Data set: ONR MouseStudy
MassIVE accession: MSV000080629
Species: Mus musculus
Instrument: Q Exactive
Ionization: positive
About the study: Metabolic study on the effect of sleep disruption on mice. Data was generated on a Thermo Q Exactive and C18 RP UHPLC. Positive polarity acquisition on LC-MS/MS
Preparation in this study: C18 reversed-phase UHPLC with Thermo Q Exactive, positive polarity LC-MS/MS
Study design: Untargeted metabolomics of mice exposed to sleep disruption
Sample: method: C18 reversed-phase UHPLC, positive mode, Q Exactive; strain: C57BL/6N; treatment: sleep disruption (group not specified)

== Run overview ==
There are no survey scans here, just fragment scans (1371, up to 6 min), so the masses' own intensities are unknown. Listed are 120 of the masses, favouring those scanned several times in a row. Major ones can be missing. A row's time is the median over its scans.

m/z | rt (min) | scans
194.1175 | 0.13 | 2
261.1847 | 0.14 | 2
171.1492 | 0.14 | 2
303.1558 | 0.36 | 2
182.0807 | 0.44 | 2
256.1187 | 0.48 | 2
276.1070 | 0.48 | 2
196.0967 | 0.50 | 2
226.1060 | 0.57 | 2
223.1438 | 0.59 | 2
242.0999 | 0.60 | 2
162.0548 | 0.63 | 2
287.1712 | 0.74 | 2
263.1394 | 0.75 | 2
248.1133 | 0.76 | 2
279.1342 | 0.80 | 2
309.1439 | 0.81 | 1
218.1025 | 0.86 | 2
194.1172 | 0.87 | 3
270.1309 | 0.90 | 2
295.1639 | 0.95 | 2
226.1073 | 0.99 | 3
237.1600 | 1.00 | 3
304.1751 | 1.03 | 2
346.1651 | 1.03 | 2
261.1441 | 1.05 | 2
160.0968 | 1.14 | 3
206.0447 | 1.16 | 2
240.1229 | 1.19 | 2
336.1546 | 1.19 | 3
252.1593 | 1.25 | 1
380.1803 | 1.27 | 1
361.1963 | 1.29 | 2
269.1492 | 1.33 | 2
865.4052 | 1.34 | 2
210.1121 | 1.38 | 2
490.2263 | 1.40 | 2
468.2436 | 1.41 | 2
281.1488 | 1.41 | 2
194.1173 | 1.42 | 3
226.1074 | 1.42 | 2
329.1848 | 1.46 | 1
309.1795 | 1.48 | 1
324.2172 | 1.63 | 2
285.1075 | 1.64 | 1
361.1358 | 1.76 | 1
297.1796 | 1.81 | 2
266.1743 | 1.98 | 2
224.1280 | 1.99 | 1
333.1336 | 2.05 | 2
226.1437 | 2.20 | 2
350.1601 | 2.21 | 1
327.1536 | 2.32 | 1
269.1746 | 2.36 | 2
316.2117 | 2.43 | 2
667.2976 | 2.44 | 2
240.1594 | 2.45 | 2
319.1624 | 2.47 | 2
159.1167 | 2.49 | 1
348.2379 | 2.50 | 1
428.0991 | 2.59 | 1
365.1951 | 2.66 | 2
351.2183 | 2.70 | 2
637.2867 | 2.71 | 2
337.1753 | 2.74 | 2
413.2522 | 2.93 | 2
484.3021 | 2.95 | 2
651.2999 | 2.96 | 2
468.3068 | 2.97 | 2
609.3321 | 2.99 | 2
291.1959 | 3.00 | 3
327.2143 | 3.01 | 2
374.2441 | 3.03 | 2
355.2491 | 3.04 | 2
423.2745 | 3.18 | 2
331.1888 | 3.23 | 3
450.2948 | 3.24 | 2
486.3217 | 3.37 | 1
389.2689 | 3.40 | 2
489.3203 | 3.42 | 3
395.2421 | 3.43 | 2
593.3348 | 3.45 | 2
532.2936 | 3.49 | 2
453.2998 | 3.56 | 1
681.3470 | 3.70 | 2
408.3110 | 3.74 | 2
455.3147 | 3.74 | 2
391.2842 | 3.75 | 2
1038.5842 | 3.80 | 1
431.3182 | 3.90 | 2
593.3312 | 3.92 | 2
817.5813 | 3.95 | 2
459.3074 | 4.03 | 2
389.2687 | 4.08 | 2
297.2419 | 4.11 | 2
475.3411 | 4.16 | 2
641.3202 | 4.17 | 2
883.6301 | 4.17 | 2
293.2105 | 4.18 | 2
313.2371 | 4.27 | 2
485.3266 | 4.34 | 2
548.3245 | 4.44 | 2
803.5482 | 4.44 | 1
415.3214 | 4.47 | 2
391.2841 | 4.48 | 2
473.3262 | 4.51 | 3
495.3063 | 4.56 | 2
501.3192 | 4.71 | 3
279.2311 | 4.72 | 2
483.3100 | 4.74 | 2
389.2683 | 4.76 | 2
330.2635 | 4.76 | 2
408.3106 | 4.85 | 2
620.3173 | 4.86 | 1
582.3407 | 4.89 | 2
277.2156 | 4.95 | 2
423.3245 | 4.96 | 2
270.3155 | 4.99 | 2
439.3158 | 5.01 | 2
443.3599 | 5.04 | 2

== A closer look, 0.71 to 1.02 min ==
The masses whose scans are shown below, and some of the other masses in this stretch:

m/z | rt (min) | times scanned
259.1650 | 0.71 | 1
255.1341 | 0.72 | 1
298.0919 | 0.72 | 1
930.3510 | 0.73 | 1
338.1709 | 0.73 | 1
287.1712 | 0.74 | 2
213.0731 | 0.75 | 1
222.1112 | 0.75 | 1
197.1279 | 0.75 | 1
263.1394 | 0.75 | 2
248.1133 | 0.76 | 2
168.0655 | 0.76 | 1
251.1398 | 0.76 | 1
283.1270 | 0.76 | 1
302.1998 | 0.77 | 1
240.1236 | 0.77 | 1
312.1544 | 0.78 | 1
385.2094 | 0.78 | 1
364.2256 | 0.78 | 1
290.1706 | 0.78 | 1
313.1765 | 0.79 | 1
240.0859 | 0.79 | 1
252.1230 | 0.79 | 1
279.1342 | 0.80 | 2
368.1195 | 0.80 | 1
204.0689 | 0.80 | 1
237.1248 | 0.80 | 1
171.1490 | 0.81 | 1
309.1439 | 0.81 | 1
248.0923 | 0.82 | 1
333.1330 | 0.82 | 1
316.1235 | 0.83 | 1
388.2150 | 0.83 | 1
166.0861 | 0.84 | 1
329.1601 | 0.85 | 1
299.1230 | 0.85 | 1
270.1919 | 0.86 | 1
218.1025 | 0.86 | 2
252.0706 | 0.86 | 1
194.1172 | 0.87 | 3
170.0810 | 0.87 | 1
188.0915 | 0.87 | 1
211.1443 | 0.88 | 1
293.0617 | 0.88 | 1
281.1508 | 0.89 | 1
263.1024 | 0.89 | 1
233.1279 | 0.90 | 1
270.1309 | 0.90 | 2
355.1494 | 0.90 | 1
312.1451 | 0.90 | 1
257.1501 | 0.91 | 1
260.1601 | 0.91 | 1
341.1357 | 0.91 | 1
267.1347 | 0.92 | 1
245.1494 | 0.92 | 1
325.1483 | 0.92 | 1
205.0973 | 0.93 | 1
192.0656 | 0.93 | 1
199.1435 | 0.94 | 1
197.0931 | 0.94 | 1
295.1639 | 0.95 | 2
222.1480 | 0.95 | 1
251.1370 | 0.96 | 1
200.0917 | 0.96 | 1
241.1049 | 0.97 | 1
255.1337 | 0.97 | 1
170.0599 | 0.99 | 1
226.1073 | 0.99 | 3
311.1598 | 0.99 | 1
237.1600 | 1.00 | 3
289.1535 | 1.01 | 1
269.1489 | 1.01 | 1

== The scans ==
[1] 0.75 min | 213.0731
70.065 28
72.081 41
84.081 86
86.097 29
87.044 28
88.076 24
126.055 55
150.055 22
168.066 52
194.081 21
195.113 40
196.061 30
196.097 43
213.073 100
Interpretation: Fragments with one fitting formula: 87.044 C4H7O2+, 70.065 C4H8N+. Commonly read as 70.065 (proline immonium), though other structures fit.

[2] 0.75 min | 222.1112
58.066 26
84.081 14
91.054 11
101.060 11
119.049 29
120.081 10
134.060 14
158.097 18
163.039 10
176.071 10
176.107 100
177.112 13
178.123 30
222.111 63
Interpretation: Neutral losses: CO2 to 178.123, CH2O2 to 176.107, C3H9N to 163.039. Fragments with one fitting formula: 158.097 C11H12N+, 120.081 C8H10N+, 91.054 C7H7+, 84.081 C5H10N+, 58.066 C3H8N+. Formula candidates: C12H16NO3+ 0.68. Top candidate: [M+H]+ of C12H15NO3. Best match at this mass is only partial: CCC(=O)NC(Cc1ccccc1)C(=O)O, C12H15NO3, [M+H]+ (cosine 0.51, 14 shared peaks).

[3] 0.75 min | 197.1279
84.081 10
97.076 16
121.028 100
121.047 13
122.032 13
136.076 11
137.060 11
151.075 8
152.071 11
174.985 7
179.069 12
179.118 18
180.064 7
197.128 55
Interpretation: Neutral losses: H2O to 179.118, C2H7N to 152.071. C10H17N2O2+; most likely C10H13NO2 as [M+NH4]+. No structure assigned.

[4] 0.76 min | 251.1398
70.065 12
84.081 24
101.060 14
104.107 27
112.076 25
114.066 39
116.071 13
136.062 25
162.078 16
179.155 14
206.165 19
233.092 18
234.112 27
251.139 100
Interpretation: Tentative composition C13H19N2O3+. A better scan would help confirm this. (p = 0.63)

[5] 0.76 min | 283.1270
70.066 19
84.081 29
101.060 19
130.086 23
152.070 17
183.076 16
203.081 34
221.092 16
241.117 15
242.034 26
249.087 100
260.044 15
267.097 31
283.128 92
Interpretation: Neutral losses: C2H2O to 241.117. Tentative composition C11H20N2NaO5+. A better scan would help confirm this.

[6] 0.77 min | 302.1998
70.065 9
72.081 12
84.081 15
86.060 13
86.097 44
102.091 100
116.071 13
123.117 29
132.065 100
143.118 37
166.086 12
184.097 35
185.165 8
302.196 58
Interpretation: Fragments with one fitting formula: 123.117 C9H15+, 86.097 C5H12N+, 86.060 C4H8NO+, 84.081 C5H10N+, 72.081 C4H10N+. Commonly read as 86.097 (leucine or isoleucine immonium), though other structures fit.

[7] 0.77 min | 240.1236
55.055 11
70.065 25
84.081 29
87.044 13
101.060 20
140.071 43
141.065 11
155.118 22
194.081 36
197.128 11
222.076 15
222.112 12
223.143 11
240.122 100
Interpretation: Neutral losses: C2H6O to 194.081. Tentative composition C12H18NO4+. This ion alone may not settle the call. (p = 0.65)

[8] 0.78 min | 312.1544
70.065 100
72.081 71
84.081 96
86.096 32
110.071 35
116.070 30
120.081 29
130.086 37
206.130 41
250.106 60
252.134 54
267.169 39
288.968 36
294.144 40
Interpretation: Neutral losses: H2O to 294.144, C2H4O2 to 252.134. C12H23N3NaO5+; most likely C12H23N3O5 as [M+Na]+. No structure assigned. This ion alone may not settle the call. (p = 0.84)

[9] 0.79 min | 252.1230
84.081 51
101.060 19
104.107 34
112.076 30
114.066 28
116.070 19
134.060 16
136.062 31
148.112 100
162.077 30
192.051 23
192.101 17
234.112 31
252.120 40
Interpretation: Neutral losses: H2O to 234.112, C2H4O2 to 192.101. C13H18NO4+; most likely C13H17NO4 as [M+H]+. No structure assigned. (p = 0.90)

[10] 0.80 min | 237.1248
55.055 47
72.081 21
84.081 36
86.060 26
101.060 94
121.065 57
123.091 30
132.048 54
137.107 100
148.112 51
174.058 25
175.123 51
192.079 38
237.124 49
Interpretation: C12H17N2O3+; most likely C12H16N2O3 as [M+H]+. No structure assigned. (p = 0.70)

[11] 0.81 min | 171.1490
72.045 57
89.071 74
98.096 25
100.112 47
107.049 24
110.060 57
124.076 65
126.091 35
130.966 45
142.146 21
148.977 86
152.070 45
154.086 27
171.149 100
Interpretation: Neutral losses: C2H7N to 126.091. Ion formula C9H19N2O+; adduct and structure open. A better scan would help confirm this.

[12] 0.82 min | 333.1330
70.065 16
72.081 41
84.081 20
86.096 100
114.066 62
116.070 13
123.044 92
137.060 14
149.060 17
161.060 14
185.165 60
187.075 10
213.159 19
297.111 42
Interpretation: Neutral losses: 2 H2O to 297.111. Fragments with one fitting formula: 116.070 C5H10NO2+, 86.096 C5H12N+, 84.081 C5H10N+, 72.081 C4H10N+, 70.065 C4H8N+. Commonly read as 86.096 (leucine or isoleucine immonium), 84.081 (lysine or pipecolate immonium), 70.065 (proline immonium), though other structures fit.

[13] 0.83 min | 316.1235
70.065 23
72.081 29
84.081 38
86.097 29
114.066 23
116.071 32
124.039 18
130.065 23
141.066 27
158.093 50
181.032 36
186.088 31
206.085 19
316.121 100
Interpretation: Fragments with one fitting formula: 141.066 C6H9N2O2+, 116.071 C5H10NO2+, 86.097 C5H12N+, 84.081 C5H10N+, 72.081 C4H10N+. Commonly read as 86.097 (leucine or isoleucine immonium), 84.081 (lysine or pipecolate immonium), though other structures fit. Formula candidates: C11H18N5O6+ 0.09.

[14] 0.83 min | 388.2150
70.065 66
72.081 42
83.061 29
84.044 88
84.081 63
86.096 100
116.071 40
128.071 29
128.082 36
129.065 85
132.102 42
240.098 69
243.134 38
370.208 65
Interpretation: Fragments with one fitting formula: 129.065 C5H9N2O2+, 86.096 C5H12N+, 84.081 C5H10N+, 84.044 C4H6NO+, 70.065 C4H8N+. Commonly read as 86.096 (leucine or isoleucine immonium), 84.081 (lysine or pipecolate immonium), 84.044 (glutamate or glutamine fragment), though other structures fit.

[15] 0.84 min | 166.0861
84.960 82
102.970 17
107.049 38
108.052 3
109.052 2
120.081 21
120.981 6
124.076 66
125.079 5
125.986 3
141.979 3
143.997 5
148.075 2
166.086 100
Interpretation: Neutral losses: C2H2O to 124.076, CH2O2 to 120.081. Ion formula C9H12NO2+; adduct and structure open. (p = 0.98) Likely class: Benzene and substituted derivatives. A better scan would help confirm this.

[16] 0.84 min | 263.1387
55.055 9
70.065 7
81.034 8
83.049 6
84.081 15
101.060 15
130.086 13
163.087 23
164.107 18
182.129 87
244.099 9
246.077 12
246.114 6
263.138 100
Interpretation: Tentative composition C14H19N2O3+. This spectrum alone may not be enough to confirm it.

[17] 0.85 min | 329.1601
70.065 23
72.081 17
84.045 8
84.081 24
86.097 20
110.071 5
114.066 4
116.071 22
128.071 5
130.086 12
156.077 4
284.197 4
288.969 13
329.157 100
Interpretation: Fragments with one fitting formula: 116.071 C5H10NO2+, 86.097 C5H12N+, 84.081 C5H10N+, 72.081 C4H10N+, 70.065 C4H8N+. Commonly read as 86.097 (leucine or isoleucine immonium), 84.081 (lysine or pipecolate immonium), 70.065 (proline immonium), though other structures fit. Formula candidates: C17H21N4O3+ 0.20.

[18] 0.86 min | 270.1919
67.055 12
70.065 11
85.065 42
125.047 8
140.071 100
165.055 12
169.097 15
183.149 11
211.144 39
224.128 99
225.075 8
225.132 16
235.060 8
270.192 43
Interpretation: [M+H]+ of C12H23N5O2; a weak lead is cyclo(L-Leu-Arg), CC(C)CC1NC(=O)C(CCCNC(=N)N)NC1=O or something close to it. (p = 0.50).
Possible structures for C12H23N5O2 [M+H]+ (probability): cyclo(L-Leu-Arg), CC(C)CC1NC(=O)C(CCCNC(=N)N)NC1=O (0.36); CCC(C)C1NC(=O)C(CCCNC(=N)N)NC1=O (in silico) (0.04); not listed (0.60)

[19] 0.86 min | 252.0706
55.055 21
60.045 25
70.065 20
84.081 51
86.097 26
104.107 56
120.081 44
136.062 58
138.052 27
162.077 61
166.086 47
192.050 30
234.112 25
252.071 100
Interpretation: Neutral losses: C2H4O2 to 192.050. Fragments with one fitting formula: 120.081 C8H10N+, 84.081 C5H10N+, 70.065 C4H8N+, 60.045 C2H6NO+, 55.055 C4H7+. Commonly read as 120.081 (phenylalanine immonium), 84.081 (lysine or pipecolate immonium), 70.065 (proline immonium), though other structures fit.

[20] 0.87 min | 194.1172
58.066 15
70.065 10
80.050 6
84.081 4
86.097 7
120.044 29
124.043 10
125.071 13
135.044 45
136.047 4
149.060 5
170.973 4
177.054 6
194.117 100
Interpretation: Neutral losses: C2H7N to 149.060, C3H9N to 135.044. C11H16NO2+; most likely C11H15NO2 as [M+H]+. No structure assigned. (p = 0.80)

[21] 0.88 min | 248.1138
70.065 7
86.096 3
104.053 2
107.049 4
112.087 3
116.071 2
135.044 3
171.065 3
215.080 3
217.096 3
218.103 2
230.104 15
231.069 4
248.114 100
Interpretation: Neutral losses: H2O to 230.104, CH2O to 218.103. Tentative composition C11H14N5O2+. A better scan would help confirm this. (p = 0.73)

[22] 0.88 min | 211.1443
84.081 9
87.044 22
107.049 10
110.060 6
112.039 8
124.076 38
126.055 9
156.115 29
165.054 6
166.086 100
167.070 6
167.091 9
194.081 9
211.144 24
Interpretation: Neutral losses: C2H7N to 166.086. C11H19N2O2+; most likely C11H15NO2 as [M+NH4]+. No structure assigned. (p = 0.81)

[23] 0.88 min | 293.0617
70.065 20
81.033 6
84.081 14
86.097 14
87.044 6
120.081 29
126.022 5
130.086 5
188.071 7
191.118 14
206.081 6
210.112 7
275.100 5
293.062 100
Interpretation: Fragments with one fitting formula: 87.044 C4H7O2+, 86.097 C5H12N+, 84.081 C5H10N+, 70.065 C4H8N+. Commonly read as 86.097 (leucine or isoleucine immonium), 84.081 (lysine or pipecolate immonium), 70.065 (proline immonium), though other structures fit. Formula candidates: C9H13N2O9+ 0.14.

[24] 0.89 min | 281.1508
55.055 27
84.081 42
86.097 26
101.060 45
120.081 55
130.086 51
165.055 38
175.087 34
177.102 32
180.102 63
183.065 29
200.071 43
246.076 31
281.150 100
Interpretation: Tentative composition C14H21N2O4+. A better scan would help confirm this. (p = 0.64)

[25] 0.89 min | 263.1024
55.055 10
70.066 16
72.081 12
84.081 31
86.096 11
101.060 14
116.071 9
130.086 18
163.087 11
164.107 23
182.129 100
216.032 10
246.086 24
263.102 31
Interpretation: Ion formula C13H15N2O4+; adduct and structure open. This ion alone may not settle the call.

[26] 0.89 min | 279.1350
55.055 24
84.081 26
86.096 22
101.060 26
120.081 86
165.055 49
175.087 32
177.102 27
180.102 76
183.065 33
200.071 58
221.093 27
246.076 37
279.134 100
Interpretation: Tentative composition C14H19N2O4+. A better scan would help confirm this. (p = 0.72)

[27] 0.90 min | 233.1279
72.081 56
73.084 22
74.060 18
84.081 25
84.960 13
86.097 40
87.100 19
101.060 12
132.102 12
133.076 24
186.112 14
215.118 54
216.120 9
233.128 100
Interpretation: Neutral losses: H2O to 215.118. Tentative composition C13H17N2O2+. A better scan would help confirm this. (p = 0.72)

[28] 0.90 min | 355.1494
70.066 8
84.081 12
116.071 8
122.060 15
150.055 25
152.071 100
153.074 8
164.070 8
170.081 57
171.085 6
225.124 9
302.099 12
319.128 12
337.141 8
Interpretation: Neutral losses: 2 H2O to 319.128, C8H13NO5 to 152.071. C16H23N2O7+; most likely C16H22N2O7 as [M+H]+. No structure assigned. (p = 0.81)

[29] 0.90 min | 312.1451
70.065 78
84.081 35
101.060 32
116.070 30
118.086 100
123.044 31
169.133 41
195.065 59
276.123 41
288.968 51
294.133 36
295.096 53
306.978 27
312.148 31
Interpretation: C15H22NO6+; most likely C15H21NO6 as [M+H]+. No structure assigned. A better scan would help confirm this. (p = 0.83).
Possible structures for C15H21NO6 [M+H]+ (probability): CC1OC(O)(CNC(Cc2ccccc2)C(=O)O)C(O)C1O (in silico) (0.11); not listed (0.89)

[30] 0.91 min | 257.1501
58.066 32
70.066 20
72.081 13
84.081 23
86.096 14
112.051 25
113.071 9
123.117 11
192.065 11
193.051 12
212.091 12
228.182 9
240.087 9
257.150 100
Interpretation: Neutral losses: C2H7N to 212.091. Fragments with one fitting formula: 86.096 C5H12N+, 84.081 C5H10N+, 72.081 C4H10N+, 70.066 C4H8N+, 58.066 C3H8N+. Commonly read as 86.096 (leucine or isoleucine immonium), 84.081 (lysine or pipecolate immonium), 70.066 (proline immonium), though other structures fit.

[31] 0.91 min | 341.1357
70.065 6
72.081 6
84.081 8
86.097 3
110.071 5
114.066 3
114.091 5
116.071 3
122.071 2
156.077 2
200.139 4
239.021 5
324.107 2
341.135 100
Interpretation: Tentative composition C15H21N2O7+. This spectrum alone may not be enough to confirm it. (p = 0.63)

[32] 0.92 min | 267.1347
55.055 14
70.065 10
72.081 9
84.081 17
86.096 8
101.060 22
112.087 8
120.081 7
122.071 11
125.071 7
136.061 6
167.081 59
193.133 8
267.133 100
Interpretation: C13H19N2O4+; most likely C13H18N2O4 as [M+H]+. No structure assigned. A better scan would help confirm this. (p = 0.74)

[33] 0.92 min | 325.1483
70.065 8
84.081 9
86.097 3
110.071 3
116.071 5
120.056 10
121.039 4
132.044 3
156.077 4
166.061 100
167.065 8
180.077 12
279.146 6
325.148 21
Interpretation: Fragments with one fitting formula: 116.071 C5H10NO2+, 84.081 C5H10N+, 70.065 C4H8N+. Formula candidates: C14H21N4O5+ 0.15.

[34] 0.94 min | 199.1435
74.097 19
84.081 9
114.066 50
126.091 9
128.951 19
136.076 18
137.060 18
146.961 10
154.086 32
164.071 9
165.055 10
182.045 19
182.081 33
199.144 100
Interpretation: Neutral losses: C2H7N to 154.086. Tentative composition C10H19N2O2+.

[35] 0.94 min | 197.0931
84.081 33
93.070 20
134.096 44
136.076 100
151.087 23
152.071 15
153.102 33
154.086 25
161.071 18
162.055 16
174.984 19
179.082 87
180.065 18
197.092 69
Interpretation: Neutral losses: H2O to 179.082, HNCO to 154.086, CO2 to 153.102, CH2O2 to 151.087. C9H13N2O3+; most likely C9H12N2O3 as [M+H]+. No structure assigned. (p = 0.71)

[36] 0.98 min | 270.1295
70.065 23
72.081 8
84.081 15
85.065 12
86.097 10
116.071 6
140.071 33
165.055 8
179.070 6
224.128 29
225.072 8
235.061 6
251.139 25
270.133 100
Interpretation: Neutral losses: C2H7N to 225.072. Tentative composition C11H21NNaO5+. This ion alone may not settle the call. (p = 0.73)

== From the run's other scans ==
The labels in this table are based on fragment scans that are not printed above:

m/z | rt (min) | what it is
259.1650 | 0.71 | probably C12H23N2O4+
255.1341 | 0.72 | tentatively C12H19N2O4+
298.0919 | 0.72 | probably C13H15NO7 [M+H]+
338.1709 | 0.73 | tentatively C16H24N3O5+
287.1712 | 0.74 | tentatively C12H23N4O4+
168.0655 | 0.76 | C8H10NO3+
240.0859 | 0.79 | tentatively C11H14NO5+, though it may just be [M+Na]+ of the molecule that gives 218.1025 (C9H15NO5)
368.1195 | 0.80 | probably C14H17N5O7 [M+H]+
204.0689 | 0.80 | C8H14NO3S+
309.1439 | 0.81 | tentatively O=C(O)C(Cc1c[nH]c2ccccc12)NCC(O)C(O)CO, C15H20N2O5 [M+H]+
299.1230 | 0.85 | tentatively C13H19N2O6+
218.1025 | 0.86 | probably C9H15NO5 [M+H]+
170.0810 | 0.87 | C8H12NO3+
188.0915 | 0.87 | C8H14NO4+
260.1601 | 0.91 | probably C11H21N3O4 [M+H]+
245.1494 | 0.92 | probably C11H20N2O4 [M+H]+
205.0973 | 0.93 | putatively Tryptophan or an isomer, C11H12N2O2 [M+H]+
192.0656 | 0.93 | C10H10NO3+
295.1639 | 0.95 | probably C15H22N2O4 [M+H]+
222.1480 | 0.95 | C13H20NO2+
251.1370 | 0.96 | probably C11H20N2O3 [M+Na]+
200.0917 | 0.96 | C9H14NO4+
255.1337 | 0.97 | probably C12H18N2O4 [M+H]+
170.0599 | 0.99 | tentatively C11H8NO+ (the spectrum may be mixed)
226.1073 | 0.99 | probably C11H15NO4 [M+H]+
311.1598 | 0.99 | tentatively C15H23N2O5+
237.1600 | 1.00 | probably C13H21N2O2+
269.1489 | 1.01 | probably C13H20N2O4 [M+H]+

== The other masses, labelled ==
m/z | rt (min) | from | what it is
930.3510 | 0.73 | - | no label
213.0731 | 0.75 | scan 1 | no label
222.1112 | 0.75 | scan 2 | no label
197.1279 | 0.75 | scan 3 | probably C10H13NO2 [M+NH4]+
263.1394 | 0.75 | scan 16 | tentatively C14H19N2O3+
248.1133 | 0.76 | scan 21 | tentatively C11H14N5O2+
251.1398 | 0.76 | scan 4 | tentatively C13H19N2O3+
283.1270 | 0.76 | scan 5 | tentatively C11H20N2NaO5+
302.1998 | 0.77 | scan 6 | no label
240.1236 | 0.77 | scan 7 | tentatively C12H18NO4+
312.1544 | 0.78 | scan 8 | probably C12H23N3O5 [M+Na]+
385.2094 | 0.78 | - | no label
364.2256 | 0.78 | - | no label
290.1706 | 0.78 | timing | probably [M+H]+ of the molecule that gives 312.1544 (C12H23N3O5)
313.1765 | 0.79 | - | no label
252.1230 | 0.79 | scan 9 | probably C13H17NO4 [M+H]+
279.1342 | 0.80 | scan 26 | tentatively C14H19N2O4+
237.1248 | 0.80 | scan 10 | probably C12H16N2O3 [M+H]+
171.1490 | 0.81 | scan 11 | probably C9H19N2O+
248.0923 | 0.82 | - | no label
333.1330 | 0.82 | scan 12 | no label
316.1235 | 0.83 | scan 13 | no label
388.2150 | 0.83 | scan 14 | no label
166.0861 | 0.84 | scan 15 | probably C9H12NO2+
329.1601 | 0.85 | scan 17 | no label
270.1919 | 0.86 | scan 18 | tentatively cyclo(L-Leu-Arg) or an isomer, C12H23N5O2 [M+H]+
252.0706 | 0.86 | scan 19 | no label
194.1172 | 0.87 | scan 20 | probably C11H15NO2 [M+H]+
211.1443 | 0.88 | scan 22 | probably C11H15NO2 [M+NH4]+
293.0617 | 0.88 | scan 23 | no label
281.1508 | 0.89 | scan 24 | tentatively C14H21N2O4+
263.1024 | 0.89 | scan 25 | probably C13H15N2O4+
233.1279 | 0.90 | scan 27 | tentatively C13H17N2O2+
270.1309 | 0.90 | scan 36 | tentatively C11H21NNaO5+
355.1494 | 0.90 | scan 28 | probably C16H22N2O7 [M+H]+
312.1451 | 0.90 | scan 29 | probably C15H21NO6 [M+H]+
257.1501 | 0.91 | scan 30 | no label
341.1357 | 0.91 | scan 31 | tentatively C15H21N2O7+
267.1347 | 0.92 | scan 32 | probably C13H18N2O4 [M+H]+
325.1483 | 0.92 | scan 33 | no label
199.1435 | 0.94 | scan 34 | tentatively C10H19N2O2+
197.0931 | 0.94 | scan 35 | probably C9H12N2O3 [M+H]+
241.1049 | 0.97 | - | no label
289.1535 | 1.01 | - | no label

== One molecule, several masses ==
- At 0.78 min, 2 masses probably come from one molecule, C12H23N3O5: 312.1544 [M+Na]+ and 290.1706 [M+H]+.